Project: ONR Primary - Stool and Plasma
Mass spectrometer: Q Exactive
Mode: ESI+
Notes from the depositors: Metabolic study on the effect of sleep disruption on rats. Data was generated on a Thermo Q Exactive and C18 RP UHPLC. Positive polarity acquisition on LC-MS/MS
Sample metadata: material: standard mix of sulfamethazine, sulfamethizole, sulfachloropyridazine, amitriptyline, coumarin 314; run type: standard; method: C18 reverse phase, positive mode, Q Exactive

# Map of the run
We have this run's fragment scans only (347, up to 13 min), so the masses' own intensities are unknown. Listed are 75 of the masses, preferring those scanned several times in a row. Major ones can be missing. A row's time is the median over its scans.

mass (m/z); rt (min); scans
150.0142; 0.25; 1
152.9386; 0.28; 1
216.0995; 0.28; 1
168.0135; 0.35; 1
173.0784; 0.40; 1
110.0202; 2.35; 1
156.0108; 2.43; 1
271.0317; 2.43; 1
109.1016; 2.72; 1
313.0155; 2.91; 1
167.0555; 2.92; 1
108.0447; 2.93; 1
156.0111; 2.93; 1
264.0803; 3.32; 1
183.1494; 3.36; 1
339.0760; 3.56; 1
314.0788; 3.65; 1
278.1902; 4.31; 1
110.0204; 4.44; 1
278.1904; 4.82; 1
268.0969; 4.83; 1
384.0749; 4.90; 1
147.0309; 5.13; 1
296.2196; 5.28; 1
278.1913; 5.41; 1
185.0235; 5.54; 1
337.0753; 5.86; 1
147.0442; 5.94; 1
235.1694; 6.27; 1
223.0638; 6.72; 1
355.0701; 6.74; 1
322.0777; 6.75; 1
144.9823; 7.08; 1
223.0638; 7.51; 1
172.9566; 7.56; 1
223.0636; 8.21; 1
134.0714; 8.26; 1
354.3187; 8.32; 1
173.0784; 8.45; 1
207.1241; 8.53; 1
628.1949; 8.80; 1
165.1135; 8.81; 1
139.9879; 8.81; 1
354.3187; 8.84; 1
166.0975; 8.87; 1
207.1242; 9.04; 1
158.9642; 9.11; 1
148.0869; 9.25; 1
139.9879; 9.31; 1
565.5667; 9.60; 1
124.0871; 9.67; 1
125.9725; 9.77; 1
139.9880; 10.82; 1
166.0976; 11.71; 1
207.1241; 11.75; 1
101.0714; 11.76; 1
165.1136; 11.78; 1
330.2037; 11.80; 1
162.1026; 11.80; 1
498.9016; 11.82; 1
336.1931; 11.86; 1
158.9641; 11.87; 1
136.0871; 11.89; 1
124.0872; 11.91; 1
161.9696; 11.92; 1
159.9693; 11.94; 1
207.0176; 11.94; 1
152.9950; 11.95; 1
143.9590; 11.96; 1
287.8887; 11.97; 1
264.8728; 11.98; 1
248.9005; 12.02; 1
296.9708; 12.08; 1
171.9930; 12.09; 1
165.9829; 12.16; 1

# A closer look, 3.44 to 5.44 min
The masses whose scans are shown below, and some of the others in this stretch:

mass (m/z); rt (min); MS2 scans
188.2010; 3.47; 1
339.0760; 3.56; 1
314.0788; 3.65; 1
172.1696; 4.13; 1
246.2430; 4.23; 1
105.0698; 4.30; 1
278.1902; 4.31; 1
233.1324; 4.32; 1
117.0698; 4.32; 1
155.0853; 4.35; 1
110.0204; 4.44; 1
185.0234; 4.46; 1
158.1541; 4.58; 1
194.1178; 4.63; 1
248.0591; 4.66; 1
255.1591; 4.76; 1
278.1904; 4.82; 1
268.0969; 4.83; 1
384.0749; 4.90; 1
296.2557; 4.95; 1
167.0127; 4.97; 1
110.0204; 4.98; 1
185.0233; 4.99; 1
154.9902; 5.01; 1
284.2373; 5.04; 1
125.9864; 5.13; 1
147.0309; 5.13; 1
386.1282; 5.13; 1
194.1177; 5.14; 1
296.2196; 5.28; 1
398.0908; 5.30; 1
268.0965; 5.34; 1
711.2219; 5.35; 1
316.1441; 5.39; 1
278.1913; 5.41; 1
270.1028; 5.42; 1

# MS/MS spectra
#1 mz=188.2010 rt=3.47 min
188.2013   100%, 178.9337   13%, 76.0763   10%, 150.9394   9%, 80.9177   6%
The ion is C11H26NO+.

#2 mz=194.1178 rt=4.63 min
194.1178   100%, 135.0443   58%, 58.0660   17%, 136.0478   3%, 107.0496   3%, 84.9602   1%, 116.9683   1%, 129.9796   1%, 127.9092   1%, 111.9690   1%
The ion is C11H16NO2+. This scan alone may not settle the call.
Peaks: 194.1178 = C11H16NO2+ precursor; 135.0443 = C8H7O2+ loss of C3H9N; 107.0496 = C7H7O+ loss of C4H9NO; 58.0660 = C3H8N+
Possible structures (probability): 0.32 (3-carboxyphenyl)methyl-trimethylazanium, C[N+](C)(C)Cc1cccc(C(=O)O)c1 as [M]+; 0.19 (4-carboxyphenyl)methyl-trimethylazanium, C[N+](C)(C)Cc1ccc(C(=O)O)cc1 as [M]+; 0.04 1,3-Benzodioxolylbutanamine, CCC(N)Cc1ccc2c(c1)OCO2 as [M+H]+; 0.45 other

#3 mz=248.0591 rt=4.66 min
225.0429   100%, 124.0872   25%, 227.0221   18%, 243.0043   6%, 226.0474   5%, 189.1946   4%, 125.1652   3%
Reads as siloxane background ion.

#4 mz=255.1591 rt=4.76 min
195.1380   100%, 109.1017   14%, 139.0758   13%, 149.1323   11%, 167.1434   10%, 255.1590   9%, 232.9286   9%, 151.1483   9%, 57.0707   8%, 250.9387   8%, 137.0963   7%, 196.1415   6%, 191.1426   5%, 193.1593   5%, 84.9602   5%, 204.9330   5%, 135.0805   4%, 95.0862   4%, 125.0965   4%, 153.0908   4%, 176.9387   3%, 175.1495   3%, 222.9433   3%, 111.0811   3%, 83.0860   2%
C14H23O4+; most likely C14H22O4 as [M+H]+. No structure assigned.
Peaks: 255.1590 = C14H23O4+ precursor; 195.1380 = C12H19O2+ loss of C2H4O2; 193.1593 = C13H21O+ loss of CH2O3; 167.1434 = C11H19O+ loss of C3H4O3; 151.1483 = C11H19+; 149.1323 = C11H17+; 139.0758 = C8H11O2+; 137.0963 = C9H13O+; 135.0805 = C9H11O+; 109.1017 = C8H13+; 57.0707 = C4H9+

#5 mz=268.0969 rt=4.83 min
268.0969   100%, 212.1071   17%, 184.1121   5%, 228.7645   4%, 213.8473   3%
The ion is C16H14NO3+.
Peaks: 268.0969 = C16H14NO3+ precursor; 212.1071 = C14H14NO+ loss of C2O2; 184.1121 = C13H14N+ loss of C3O3

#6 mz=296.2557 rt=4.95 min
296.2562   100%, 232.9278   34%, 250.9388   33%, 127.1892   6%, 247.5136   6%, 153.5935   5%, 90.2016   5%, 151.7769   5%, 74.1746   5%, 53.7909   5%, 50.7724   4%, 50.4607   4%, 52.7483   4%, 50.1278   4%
The ion is C16H35NNaO2+. This ion alone may not settle the call.

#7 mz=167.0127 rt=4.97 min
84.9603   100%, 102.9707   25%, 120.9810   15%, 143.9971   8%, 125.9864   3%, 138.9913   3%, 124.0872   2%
Reads as inorganic or metal-containing ion.

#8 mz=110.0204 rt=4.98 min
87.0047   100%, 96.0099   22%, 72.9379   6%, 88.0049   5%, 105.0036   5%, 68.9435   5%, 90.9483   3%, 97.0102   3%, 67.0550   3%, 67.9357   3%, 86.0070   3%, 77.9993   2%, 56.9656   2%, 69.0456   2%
Reads as inorganic or metal-containing ion.

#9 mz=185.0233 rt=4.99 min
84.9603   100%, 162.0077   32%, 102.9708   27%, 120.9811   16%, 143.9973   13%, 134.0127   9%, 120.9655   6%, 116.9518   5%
Reads as calcium adduct ion (CaC5H9N2O3+).

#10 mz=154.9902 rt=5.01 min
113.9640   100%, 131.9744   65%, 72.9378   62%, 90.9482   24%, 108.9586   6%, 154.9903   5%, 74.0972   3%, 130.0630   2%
Reads as inorganic or metal-containing ion.

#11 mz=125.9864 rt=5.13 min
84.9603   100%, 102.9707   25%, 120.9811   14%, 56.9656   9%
Reads as calcium adduct ion (CaC3H4NO2+).

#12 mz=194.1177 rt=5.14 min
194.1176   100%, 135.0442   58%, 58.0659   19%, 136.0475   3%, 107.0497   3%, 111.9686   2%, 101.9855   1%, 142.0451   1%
Tentatively (4-carboxyphenyl)methyl-trimethylazanium, C[N+](C)(C)Cc1ccc(C(=O)O)cc1 (C11H16NO2, [M]+).
Peaks: 194.1176 = C11H16NO2+ precursor; 135.0442 = C8H7O2+ loss of C3H9N; 107.0497 = C7H7O+ loss of C4H9NO; 58.0659 = C3H8N+
Possible structures for C11H16NO2 [M]+ (probability): 0.58 (4-carboxyphenyl)methyl-trimethylazanium, C[N+](C)(C)Cc1ccc(C(=O)O)cc1; 0.06 (3-carboxyphenyl)methyl-trimethylazanium, C[N+](C)(C)Cc1cccc(C(=O)O)c1; 0.36 other

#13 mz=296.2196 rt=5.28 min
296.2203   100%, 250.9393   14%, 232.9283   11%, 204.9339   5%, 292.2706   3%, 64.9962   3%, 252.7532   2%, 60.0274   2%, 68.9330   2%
Tentative composition C15H31NNaO3+. This ion alone may not settle the call.

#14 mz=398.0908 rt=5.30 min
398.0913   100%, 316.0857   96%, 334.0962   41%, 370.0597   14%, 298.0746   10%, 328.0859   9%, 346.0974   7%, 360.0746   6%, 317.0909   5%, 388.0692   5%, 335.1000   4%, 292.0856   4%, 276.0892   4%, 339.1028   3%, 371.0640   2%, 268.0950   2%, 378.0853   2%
Precursor loses C2H4 to 370.0597. Formula candidates: C17H20NO8S+ 0.61. If C17H20NO8S+: fragment formulas: 370.0597 C15H16NO8S+, 360.0746 C14H18NO8S+, 328.0859 C14H18NO6S+, 316.0857 C13H18NO6S+, 298.0746 C13H16NO5S+.

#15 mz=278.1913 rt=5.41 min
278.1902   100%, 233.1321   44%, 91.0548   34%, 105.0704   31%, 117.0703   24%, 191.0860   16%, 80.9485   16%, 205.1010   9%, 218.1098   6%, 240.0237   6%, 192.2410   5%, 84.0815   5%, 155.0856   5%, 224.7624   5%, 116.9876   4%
The ion is C20H24N+. Likely class: Dibenzocycloheptenes.
Peaks: 278.1902 = C20H24N+ precursor; 218.1098 = C17H14+•; 205.1010 = C16H13+ loss of C4H11N; 191.0860 = C15H11+ loss of C5H13N; 155.0856 = C12H11+; 117.0703 = C9H9+; 105.0704 = C8H9+; 91.0548 = C7H7+; 84.0815 = C5H10N+

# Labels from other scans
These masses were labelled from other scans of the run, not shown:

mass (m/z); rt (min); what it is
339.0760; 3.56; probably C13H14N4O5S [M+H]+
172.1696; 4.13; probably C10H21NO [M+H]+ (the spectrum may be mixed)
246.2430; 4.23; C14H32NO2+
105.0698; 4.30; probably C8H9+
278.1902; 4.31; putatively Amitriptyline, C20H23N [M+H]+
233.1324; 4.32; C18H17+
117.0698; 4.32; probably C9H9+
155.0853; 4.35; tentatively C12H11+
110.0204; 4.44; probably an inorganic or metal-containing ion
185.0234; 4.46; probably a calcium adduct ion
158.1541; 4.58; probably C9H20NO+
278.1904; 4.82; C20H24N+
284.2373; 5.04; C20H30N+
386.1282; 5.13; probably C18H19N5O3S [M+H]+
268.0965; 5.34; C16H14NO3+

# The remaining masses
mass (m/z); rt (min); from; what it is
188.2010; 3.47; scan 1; probably C11H26NO+
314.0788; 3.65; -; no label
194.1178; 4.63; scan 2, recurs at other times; probably C11H16NO2+ (perhaps background, or a peak's tail)
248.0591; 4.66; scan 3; probably a siloxane background ion
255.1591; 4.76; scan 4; probably C14H22O4 [M+H]+
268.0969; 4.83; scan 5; C16H14NO3+
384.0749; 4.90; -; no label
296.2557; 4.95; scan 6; probably C16H35NNaO2+
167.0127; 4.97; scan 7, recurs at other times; probably an inorganic or metal-containing ion (perhaps background, or a peak's tail)
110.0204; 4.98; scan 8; probably an inorganic or metal-containing ion
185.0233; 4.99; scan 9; probably a calcium adduct ion
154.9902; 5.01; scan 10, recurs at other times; probably an inorganic or metal-containing ion (perhaps background, or a peak's tail)
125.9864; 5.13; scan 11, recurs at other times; probably a calcium adduct ion (perhaps background, or a peak's tail)
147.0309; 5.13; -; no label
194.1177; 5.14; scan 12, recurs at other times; tentatively (4-carboxyphenyl)methyl-trimethylazanium, C11H16NO2 [M]+, usually a lab contaminant (perhaps background, or a peak's tail)
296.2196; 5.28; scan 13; tentatively C15H31NNaO3+
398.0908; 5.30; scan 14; no label
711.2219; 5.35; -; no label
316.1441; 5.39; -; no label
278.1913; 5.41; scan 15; C20H24N+
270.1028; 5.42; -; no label